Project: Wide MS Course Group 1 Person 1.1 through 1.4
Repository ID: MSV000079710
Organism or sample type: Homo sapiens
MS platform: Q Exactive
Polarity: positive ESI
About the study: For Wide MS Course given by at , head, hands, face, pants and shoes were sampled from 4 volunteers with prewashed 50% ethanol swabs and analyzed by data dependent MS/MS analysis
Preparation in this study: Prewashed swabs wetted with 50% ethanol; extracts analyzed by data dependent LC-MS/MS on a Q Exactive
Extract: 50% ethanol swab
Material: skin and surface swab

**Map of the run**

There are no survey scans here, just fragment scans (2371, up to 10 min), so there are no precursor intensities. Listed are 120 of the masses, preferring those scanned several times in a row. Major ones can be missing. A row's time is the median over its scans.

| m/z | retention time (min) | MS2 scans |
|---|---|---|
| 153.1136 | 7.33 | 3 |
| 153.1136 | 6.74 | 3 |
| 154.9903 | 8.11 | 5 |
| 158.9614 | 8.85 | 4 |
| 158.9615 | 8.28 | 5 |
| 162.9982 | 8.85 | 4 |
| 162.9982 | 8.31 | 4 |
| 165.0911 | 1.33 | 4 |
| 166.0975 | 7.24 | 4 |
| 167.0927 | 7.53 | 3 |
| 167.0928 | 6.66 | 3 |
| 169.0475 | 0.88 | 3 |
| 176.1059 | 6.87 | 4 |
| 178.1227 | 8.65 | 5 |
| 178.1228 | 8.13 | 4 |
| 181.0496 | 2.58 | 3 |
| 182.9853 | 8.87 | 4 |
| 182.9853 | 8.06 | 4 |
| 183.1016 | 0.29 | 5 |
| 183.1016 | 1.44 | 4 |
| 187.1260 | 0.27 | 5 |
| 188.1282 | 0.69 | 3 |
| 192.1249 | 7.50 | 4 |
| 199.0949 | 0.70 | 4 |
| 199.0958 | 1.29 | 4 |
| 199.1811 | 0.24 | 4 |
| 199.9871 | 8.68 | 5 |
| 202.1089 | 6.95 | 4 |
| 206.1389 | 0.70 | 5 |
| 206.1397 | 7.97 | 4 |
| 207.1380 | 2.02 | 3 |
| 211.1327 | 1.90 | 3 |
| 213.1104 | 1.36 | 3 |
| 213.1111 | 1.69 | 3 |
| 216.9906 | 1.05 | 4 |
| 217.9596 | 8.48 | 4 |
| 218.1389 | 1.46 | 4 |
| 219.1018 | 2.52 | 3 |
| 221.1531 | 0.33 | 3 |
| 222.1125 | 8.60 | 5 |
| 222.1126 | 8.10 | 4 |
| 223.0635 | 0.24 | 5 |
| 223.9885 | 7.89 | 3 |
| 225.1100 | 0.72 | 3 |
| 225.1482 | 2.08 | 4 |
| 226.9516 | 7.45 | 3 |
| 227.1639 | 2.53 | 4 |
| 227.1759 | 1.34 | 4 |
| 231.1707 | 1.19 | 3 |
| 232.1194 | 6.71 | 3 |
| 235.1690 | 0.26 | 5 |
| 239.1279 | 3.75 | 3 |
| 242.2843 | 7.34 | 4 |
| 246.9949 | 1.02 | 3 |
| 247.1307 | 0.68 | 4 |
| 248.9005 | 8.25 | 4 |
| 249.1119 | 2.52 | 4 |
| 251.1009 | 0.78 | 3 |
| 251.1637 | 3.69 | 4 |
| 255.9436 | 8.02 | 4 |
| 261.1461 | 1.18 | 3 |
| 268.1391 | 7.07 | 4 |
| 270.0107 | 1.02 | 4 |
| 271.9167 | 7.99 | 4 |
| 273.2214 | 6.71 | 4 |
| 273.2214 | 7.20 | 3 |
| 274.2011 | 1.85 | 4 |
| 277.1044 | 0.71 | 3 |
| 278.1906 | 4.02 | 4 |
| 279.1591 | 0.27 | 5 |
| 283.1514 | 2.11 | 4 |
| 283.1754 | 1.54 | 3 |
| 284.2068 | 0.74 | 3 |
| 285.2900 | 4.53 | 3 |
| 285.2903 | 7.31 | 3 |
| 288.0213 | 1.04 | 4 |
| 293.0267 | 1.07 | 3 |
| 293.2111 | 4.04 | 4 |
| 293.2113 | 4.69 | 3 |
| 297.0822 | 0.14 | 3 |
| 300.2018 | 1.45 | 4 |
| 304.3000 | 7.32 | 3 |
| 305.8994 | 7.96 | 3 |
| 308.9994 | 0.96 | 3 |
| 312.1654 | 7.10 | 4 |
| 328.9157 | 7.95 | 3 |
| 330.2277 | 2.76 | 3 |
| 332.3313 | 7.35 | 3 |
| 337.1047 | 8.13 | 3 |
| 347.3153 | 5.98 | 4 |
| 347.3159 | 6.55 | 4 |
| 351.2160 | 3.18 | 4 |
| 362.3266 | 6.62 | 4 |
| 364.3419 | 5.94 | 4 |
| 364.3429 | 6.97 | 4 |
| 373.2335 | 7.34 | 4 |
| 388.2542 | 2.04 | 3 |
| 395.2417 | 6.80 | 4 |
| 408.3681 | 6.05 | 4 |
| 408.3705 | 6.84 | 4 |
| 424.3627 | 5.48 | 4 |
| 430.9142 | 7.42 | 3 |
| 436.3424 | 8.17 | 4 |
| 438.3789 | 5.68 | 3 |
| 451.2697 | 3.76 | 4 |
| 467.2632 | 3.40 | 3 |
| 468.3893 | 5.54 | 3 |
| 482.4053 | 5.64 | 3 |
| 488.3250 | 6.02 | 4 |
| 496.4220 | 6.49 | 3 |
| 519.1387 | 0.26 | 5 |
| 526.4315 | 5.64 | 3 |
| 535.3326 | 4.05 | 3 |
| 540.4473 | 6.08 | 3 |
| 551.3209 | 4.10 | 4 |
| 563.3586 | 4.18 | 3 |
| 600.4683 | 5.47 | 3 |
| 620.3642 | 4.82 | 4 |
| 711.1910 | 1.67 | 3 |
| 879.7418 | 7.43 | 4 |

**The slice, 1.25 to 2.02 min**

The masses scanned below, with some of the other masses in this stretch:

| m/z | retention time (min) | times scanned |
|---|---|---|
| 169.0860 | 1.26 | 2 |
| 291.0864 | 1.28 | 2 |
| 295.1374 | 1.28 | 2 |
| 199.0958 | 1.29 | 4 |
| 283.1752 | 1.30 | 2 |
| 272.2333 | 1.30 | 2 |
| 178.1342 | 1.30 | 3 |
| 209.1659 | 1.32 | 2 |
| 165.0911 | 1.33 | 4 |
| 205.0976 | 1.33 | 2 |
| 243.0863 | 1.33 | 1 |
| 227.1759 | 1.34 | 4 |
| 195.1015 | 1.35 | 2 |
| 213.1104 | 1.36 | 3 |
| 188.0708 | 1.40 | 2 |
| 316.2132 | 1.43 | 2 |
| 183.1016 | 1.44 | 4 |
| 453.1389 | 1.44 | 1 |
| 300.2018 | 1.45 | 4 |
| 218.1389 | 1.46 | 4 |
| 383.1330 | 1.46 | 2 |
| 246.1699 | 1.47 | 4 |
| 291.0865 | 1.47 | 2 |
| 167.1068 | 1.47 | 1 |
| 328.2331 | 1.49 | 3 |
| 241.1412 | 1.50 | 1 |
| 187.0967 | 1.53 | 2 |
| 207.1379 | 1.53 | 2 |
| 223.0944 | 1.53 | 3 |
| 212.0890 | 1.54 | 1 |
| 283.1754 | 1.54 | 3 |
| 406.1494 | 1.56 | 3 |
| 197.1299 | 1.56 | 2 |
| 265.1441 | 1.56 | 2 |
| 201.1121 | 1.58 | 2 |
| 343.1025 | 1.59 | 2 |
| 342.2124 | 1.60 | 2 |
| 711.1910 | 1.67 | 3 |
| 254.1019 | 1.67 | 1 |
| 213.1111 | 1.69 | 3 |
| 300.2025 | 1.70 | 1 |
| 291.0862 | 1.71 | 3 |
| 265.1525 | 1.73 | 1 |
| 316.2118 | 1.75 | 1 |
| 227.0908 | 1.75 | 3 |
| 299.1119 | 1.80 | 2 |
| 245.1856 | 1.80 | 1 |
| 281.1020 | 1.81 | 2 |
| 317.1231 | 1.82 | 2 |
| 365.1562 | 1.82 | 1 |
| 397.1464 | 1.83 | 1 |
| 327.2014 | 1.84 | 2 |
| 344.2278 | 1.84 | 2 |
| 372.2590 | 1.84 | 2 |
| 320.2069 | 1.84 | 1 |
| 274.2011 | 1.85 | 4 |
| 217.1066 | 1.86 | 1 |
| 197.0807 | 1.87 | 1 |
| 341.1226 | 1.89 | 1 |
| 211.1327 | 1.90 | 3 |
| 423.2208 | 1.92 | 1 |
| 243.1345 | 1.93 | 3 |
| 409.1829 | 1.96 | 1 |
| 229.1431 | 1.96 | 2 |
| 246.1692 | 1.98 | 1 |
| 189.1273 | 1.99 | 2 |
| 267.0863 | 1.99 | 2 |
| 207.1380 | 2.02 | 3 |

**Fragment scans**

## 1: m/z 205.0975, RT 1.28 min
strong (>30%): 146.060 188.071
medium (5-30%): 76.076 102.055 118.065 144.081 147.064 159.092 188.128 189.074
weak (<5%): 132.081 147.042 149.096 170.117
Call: Level 3: C11H12N2O2 | [M+H]+ | Tryptophan or isomer | NC(Cc1c[nH]c2ccccc12)C(=O)O Alternative with the same formula: O=C(O)CNCc1c[nH]c2ccccc12. Belongs to Organoheterocyclic compounds / Indoles and derivatives.
Peaks:
m/z 188.071 C11H10NO2+ loss of NH3
m/z 159.092 C10H11N2+ loss of CH2O2
m/z 146.060 C9H8NO+ loss of C2H5NO
m/z 144.081 C10H10N+ loss of CH3NO2
m/z 132.081 C9H10N+ loss of C2H3NO2
m/z 118.065 C8H8N+ loss of C3H5NO2

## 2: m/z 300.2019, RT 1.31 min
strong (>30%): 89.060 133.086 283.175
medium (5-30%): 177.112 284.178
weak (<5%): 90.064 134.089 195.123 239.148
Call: C12H26O7, seen as [M+NH4]+; assigned to Hexaethylene glycol, OCCOCCOCCOCCOCCOCCO. Class: Organooxygen compounds.
Peaks:
m/z 283.175 C12H27O7+ loss of NH3
m/z 133.086 C6H13O3+ (*CCOCCOCCO)
m/z 89.060 C4H9O2+ (*CCOCCO)
Candidates for C12H26O7 [M+NH4]+, with the chance of each:
Hexaethylene glycol, OCCOCCOCCOCCOCCOCCO (94%)
something else (6%)

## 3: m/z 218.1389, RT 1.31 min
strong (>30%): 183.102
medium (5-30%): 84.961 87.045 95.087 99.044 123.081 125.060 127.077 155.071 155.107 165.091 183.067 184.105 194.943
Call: Best ion formula, uncertain: C10H20NO4+. This ion alone may not settle the call.
Peaks:
m/z 183.102 C10H15O3+ loss of H2O + NH3
m/z 165.091 C10H13O2+ loss of 2 H2O + NH3
m/z 155.107 C9H15O2+ loss of CH5NO2
m/z 155.071 C8H11O3+
m/z 125.060 C7H9O2+
m/z 123.081 C8H11O+
m/z 99.044 C5H7O2+

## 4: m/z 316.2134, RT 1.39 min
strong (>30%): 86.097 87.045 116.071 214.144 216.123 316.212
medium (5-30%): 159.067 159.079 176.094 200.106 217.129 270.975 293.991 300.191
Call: Low-mass fragments fit 159.067 C8H7N4+, 116.071 C5H10NO2+, 87.045 C4H7O2+, 86.097 C5H12N+. Formula: undetermined. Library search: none.

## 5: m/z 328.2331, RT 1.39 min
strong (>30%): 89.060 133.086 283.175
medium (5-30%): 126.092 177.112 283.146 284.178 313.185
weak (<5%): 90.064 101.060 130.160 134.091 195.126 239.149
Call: Tentatively CCOCCOCCOCCOCCOCCOCCO (C14H30O7, [M+NH4]+). Class: Organooxygen compounds.
Peaks:
m/z 283.175 C12H27O7+ loss of C2H7N
m/z 177.112 C8H17O4+
m/z 133.086 C6H13O3+
m/z 89.060 C4H9O2+
Candidates for C14H30O7 [M+NH4]+, with the chance of each:
CCOCCOCCOCCOCCOCCOCCO (61%)
something else (39%)

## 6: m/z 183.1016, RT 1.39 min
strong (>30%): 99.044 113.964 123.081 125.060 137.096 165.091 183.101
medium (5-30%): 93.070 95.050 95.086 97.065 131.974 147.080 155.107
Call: Ion formula C10H15O3+; adduct and structure open.
Peaks:
m/z 183.101 C10H15O3+ precursor
m/z 165.091 C10H13O2+ loss of H2O
m/z 155.107 C9H15O2+ loss of CO
m/z 147.080 C10H11O+ loss of 2 H2O
m/z 137.096 C9H13O+ loss of CH2O2
m/z 125.060 C7H9O2+ loss of C3H6O
m/z 123.081 C8H11O+ loss of C2H4O2
m/z 99.044 C5H7O2+ loss of C5H8O
m/z 97.065 C6H9O+ loss of C4H6O2
m/z 95.086 C7H11+ loss of C3H4O3
m/z 95.050 C6H7O+ loss of C4H8O2
m/z 93.070 C7H9+ loss of C3H6O3

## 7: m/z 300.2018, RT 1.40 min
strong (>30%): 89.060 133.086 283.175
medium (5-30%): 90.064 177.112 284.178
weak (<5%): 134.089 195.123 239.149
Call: C12H26O7, seen as [M+NH4]+; assigned to Hexaethylene glycol, OCCOCCOCCOCCOCCOCCO. Class: Organooxygen compounds.
Peaks:
m/z 283.175 C12H27O7+ loss of NH3
m/z 133.086 C6H13O3+ (*CCOCCOCCO)
m/z 89.060 C4H9O2+ (*CCOCCO)
Candidates for C12H26O7 [M+NH4]+, with the chance of each:
Hexaethylene glycol, OCCOCCOCCOCCOCCOCCO (94%)
something else (6%)

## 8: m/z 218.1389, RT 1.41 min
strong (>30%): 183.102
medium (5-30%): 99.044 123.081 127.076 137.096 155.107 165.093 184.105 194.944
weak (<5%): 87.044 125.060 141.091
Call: Likely formula C10H16O4 ([M+NH4]+, ion C10H20NO4+).
Peaks:
m/z 183.102 C10H15O3+ loss of H2O + NH3
m/z 155.107 C9H15O2+ loss of CH5NO2
m/z 141.091 C8H13O2+ loss of C2H7NO2
m/z 137.096 C9H13O+
m/z 127.076 C7H11O2+ loss of C3H9NO2
m/z 123.081 C8H11O+
m/z 99.044 C5H7O2+
Candidates for C10H16O4 [M+NH4]+, with the chance of each:
6,9-dioxo-decanoic acid, CC(=O)CCC(=O)CCCCC(=O)O (18%)
something else (82%)

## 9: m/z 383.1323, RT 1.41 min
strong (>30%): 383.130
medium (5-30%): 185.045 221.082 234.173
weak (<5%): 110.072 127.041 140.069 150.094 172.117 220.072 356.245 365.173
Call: Best ion formula, uncertain: C16H24NaO9+. This scan alone may not settle the call.

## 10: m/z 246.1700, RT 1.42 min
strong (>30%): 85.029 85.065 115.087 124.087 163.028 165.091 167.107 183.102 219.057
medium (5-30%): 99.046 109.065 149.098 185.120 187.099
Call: Low-mass fragments fit 124.087 C6H10N3+, 85.065 C5H9O+, 85.029 C4H5O2+. Formula: undetermined. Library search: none.

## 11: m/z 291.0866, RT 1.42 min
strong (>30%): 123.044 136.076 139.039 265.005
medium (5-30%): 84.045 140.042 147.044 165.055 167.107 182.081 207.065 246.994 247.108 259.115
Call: Tentatively epicatechin, Oc1cc(O)c2c(c1)OC(c1ccc(O)c(O)c1)C(O)C2 (C15H14O6, [M+H]+).
Peaks:
m/z 207.065 C11H11O4+ loss of C4H4O2
m/z 165.055 C9H9O3+
m/z 147.044 C9H7O2+
m/z 139.039 C7H7O3+
m/z 123.044 C7H7O2+
Candidates for C15H14O6 [M+H]+, with the chance of each:
epicatechin, Oc1cc(O)c2c(c1)OC(c1ccc(O)c(O)c1)C(O)C2 (60%)
Oc1cc(O)c(CC2OC2c2ccc(O)c(O)c2)c(O)c1 (3%)
2-(2,3-dihydroxyphenyl)-3,4-dihydro-2H-chromene-3,5,7-triol, Oc1cc(O)c2c(c1)OC(c1cccc(O)c1O)C(O)C2 (3%)
something else (34%)

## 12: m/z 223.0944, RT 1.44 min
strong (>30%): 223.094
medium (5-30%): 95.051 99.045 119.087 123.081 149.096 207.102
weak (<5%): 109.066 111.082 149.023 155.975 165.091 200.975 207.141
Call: Elutes with scan 8, and together they fit one molecule, C10H16O4, as [M+NH4]+ there and [M+Na]+ here. So this ion is probably C10H16NaO4+.

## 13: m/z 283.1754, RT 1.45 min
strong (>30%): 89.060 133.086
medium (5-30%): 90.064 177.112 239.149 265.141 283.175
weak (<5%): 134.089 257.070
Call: Level 2: Hexaethylene glycol | C12H26O7 | [M+H]+ | OCCOCCOCCOCCOCCOCCO. Class: Organic oxygen compounds / Organooxygen compounds.
Peaks:
m/z 283.175 C12H27O7+ precursor
m/z 239.149 C10H23O6+ loss of C2H4O
m/z 177.112 C8H17O4+ (*CCOCCOCCOCCO)
m/z 133.086 C6H13O3+ (*CCOCCOCCO)
m/z 89.060 C4H9O2+ (*CCOCCO)

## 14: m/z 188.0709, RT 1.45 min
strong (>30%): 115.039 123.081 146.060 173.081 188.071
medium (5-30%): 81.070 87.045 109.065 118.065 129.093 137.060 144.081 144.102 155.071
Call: Elutes with scan 1, and the two masses fit one molecule, C11H12N2O2, as [M+H]+ there and [M+H-NH3]+ here. The ion is then C11H10NO2+.

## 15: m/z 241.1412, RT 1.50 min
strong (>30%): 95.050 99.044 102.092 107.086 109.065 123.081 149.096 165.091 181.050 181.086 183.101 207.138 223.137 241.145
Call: Low-mass fragments fit 102.092 C5H12NO+. Formula: undetermined. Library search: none.

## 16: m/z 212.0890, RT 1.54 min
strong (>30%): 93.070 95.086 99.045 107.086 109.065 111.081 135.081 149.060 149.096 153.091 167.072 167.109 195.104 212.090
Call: Best ion formula, uncertain: C8H15NNaO4+.

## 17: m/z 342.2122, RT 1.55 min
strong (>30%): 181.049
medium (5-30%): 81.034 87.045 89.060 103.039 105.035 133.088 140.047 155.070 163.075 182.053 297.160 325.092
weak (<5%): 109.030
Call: Likely formula C14H28O8 ([M+NH4]+, ion C14H32NO8+). This scan alone may not settle the call.
Peaks:
m/z 181.049 C9H9O4+
m/z 163.075 C10H11O2+
m/z 155.070 C8H11O3+
m/z 103.039 C4H7O3+
m/z 89.060 C4H9O2+
m/z 81.034 C5H5O+
Candidates for C14H28O8 [M+NH4]+, with the chance of each:
CCOC(=O)COCCOCCOCCOCCOCCO (10%)
something else (90%)

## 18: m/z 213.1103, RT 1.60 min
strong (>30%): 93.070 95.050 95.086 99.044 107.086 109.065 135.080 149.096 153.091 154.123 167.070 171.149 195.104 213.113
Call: Low-mass fragments fit 149.096 C10H13O+, 135.080 C9H11O+. Formula: undetermined. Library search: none.

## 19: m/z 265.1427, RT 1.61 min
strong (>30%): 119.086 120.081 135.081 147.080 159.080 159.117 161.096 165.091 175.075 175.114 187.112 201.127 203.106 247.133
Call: Mass differences fit H2O to 247.133, CH2O2 + H2O to 201.127, C6H10O4 to 119.086. Low-mass fragments fit 159.117 C12H15+, 135.081 C9H11O+, 120.081 C8H10N+, 119.086 C9H11+. Formula: undetermined. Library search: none.

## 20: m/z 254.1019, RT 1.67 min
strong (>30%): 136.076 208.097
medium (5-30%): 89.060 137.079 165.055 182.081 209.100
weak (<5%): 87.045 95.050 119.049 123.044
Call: [M+H]+ of C12H15NO5, probably N-Lactoyl-tyrosine (N-Lac-Tyr), CC(O)C(=O)NC(Cc1ccc(O)cc1)C(=O)O. Class: Carboxylic acids and derivatives.
Peaks:
m/z 208.097 C11H14NO3+ loss of CH2O2
m/z 182.081 C9H12NO3+ (*NC(Cc1ccc(O)cc1)C(=O)O)
m/z 165.055 C9H9O3+ (*C(Cc1ccc(O)cc1)C(=O)O)
m/z 136.076 C8H10NO+ tyrosine immonium
m/z 119.049 C8H7O+
m/z 89.060 C4H9O2+
m/z 87.045 C4H7O2+
Candidates for C12H15NO5 [M+H]+, with the chance of each:
N-Lactoyl-tyrosine (N-Lac-Tyr), CC(O)C(=O)NC(Cc1ccc(O)cc1)C(=O)O (87%)
something else (13%)

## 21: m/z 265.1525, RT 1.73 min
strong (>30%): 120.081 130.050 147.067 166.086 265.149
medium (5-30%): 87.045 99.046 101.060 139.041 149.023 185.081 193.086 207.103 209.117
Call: Low-mass fragments fit 130.050 C5H8NO3+, 101.060 C5H9O2+, 87.045 C4H7O2+. Formula: undetermined. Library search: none.

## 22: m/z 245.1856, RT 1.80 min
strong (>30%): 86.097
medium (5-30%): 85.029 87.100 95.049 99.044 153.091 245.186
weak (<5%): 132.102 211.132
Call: Tentatively Leucylleucine, CC(C)CC(N)C(=O)NC(CC(C)C)C(=O)O or a related isomer (C12H24N2O3, [M+H]+). Class: Carboxylic acids and derivatives.
Peaks:
m/z 245.186 C12H25N2O3+ precursor
m/z 153.091 C9H13O2+
m/z 99.044 C5H7O2+
m/z 95.049 C6H7O+
m/z 86.097 C5H12N+
m/z 85.029 C4H5O2+

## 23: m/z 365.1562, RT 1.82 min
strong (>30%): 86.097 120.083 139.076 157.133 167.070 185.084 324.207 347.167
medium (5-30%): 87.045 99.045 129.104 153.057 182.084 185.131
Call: Low-mass fragments fit 157.133 C8H17N2O+, 86.097 C5H12N+. Formula: undetermined. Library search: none.

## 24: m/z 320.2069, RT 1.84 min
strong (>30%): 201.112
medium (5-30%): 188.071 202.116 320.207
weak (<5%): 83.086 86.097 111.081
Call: Best ion formula, uncertain: C15H30NO6+. This ion alone may not settle the call.
Peaks:
m/z 320.207 C15H30NO6+ precursor
m/z 201.112 C10H17O4+
m/z 111.081 C7H11O+
m/z 83.086 C6H11+

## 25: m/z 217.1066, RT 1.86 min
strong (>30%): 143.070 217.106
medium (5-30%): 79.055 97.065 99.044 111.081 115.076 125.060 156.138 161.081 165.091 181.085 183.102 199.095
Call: Likely formula C10H16O5 ([M+H]+, ion C10H17O5+).
Peaks:
m/z 217.106 C10H17O5+ precursor
m/z 181.085 C10H13O3+ loss of 2 H2O
m/z 161.081 C7H13O4+ loss of C3H4O
m/z 143.070 C7H11O3+ loss of C3H6O2
m/z 125.060 C7H9O2+ loss of C3H8O3
m/z 115.076 C6H11O2+
m/z 111.081 C7H11O+
m/z 99.044 C5H7O2+
m/z 97.065 C6H9O+
m/z 79.055 C6H7+

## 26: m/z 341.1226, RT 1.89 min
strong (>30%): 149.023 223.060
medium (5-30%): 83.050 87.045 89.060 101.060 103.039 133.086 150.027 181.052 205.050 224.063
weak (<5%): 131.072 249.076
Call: Best ion formula, uncertain: C16H21O8+.
Peaks:
m/z 249.076 C13H13O5+ loss of C3H8O3
m/z 223.060 C11H11O5+
m/z 205.050 C11H9O4+
m/z 149.023 C8H5O3+
m/z 133.086 C6H13O3+
m/z 103.039 C4H7O3+
m/z 101.060 C5H9O2+
m/z 89.060 C4H9O2+
m/z 87.045 C4H7O2+
m/z 83.050 C5H7O+

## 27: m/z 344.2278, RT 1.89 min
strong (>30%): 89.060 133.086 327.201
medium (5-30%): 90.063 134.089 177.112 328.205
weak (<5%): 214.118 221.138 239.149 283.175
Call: C14H30O8, seen as [M+NH4]+; assigned to heptaethylene glycol, OCCOCCOCCOCCOCCOCCOCCO. Class: Organooxygen compounds.
Peaks:
m/z 327.201 C14H31O8+ loss of NH3
m/z 177.112 C8H17O4+ (*CCOCCOCCOCCO)
m/z 133.086 C6H13O3+ (*CCOCCOCCO)
m/z 89.060 C4H9O2+ (*CCOCCO)
Candidates for C14H30O8 [M+NH4]+, with the chance of each:
heptaethylene glycol, OCCOCCOCCOCCOCCOCCOCCO (96%)
something else (4%)

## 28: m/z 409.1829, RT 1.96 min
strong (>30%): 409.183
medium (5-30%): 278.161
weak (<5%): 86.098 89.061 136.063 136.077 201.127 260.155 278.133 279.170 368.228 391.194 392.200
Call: Best ion formula, uncertain: C16H34KO9+. This ion alone may not settle the call.

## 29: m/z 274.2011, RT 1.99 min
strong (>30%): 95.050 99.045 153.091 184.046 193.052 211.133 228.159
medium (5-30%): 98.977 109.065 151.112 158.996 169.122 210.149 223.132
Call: Best ion formula, uncertain: C14H28NO4+.

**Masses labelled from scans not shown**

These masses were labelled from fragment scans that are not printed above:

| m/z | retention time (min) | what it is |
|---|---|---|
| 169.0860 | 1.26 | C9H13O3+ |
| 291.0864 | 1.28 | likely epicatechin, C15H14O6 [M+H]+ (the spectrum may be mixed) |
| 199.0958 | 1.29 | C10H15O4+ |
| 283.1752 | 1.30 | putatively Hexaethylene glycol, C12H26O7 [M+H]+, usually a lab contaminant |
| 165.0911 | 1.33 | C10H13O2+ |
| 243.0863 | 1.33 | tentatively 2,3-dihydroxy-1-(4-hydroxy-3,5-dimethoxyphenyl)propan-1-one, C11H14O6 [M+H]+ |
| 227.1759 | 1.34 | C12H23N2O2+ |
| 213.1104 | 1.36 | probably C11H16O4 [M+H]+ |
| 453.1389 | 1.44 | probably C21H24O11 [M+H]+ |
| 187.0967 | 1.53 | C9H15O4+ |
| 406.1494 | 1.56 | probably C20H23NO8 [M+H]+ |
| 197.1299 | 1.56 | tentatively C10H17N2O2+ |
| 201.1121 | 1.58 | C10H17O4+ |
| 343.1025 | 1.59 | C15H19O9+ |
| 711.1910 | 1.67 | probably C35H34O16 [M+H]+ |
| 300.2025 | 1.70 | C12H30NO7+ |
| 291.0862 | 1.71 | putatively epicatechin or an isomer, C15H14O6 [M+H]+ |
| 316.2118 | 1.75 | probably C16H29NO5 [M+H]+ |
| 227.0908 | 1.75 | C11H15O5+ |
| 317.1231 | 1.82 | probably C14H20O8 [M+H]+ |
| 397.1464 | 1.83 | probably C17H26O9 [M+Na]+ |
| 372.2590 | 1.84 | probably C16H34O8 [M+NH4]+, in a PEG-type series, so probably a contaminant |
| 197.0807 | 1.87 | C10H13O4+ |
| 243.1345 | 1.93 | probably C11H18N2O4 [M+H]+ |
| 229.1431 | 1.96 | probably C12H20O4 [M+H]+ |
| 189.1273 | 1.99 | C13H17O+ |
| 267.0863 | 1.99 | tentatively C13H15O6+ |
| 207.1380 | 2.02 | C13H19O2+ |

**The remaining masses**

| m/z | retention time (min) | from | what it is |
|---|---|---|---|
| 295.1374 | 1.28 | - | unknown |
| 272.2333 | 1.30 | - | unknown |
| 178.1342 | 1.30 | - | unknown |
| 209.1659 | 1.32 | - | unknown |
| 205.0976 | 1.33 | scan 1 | tentatively Tryptophan or an isomer, C11H12N2O2 [M+H]+ |
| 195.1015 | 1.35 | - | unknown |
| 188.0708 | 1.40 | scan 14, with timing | probably [M+H-NH3]+ of the molecule that gives 205.0976 (tentatively Tryptophan or an isomer) |
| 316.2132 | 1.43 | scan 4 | unknown |
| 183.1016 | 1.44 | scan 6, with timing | probably [M+H-H2O]+ of the molecule that gives 218.1389 (C10H16O4) |
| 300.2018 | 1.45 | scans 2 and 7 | Hexaethylene glycol, C12H26O7 [M+NH4]+, usually a lab contaminant |
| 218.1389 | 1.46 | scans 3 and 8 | probably C10H16O4 [M+NH4]+ |
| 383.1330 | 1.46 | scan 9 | tentatively C16H24NaO9+ |
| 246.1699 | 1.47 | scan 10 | unknown |
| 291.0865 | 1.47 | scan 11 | tentatively epicatechin, C15H14O6 [M+H]+ |
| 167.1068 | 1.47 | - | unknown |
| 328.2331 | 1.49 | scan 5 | tentatively CCOCCOCCOCCOCCOCCOCCO, C14H30O7 [M+NH4]+, usually a lab contaminant |
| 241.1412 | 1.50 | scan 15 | unknown |
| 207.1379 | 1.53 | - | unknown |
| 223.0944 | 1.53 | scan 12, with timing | probably [M+Na]+ of the molecule that gives 218.1389 (C10H16O4) |
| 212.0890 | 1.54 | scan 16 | tentatively C8H15NNaO4+ |
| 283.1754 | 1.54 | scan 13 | putatively Hexaethylene glycol, C12H26O7 [M+H]+, usually a lab contaminant |
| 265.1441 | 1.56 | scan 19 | unknown |
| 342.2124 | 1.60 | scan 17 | probably C14H28O8 [M+NH4]+ |
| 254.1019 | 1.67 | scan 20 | likely N-Lactoyl-tyrosine (N-Lac-Tyr), C12H15NO5 [M+H]+ |
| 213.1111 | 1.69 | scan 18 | unknown |
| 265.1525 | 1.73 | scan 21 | unknown |
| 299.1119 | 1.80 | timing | probably [M+H-H2O]+ of the molecule that gives 317.1231 (C14H20O8) |
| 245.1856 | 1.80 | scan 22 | tentatively Leucylleucine or an isomer, C12H24N2O3 [M+H]+ |
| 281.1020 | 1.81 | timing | probably [M+H-2H2O]+ of the molecule that gives 317.1231 (C14H20O8) |
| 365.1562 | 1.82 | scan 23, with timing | probably [M+K]+ of the molecule that gives 344.2278 (heptaethylene glycol), usually a lab contaminant |
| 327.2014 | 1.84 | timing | probably [M+H]+ of the molecule that gives 344.2278 (heptaethylene glycol), usually a lab contaminant |
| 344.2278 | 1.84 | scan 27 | heptaethylene glycol, C14H30O8 [M+NH4]+, usually a lab contaminant |
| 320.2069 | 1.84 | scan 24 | tentatively C15H30NO6+ |
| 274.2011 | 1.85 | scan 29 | tentatively C14H28NO4+ |
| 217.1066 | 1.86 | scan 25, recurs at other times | probably C10H16O5 [M+H]+ (perhaps background, or a peak's tail) |
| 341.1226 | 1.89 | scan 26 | tentatively C16H21O8+ |
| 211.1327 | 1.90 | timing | probably [M+H-H2O]+ of the molecule that gives 229.1431 (C12H20O4) |
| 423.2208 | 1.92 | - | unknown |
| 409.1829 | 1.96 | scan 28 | tentatively C16H34KO9+ |
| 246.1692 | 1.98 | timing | probably [M+NH4]+ of the molecule that gives 229.1431 (C12H20O4) |

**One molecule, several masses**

- At 1.33 min, 2 masses probably come from one molecule, tentatively Tryptophan or an isomer (C11H12N2O2): 205.0976 [M+H]+ and 188.0708 [M+H-NH3]+.
- At 1.46 min, 3 masses probably come from one molecule, C10H16O4: 218.1389 [M+NH4]+, 223.0944 [M+Na]+ and 183.1016 [M+H-H2O]+.
- At 1.82 min, 3 masses probably come from one molecule, C14H20O8: 317.1231 [M+H]+, 299.1119 [M+H-H2O]+ and 281.1020 [M+H-2H2O]+.
- At 1.84 min, 3 masses probably come from one molecule, heptaethylene glycol (C14H30O8), usually a lab contaminant: 344.2278 [M+NH4]+, 327.2014 [M+H]+ and 365.1562 [M+K]+.
- At 1.96 min, 3 masses probably come from one molecule, C12H20O4: 229.1431 [M+H]+, 246.1692 [M+NH4]+ and 211.1327 [M+H-H2O]+.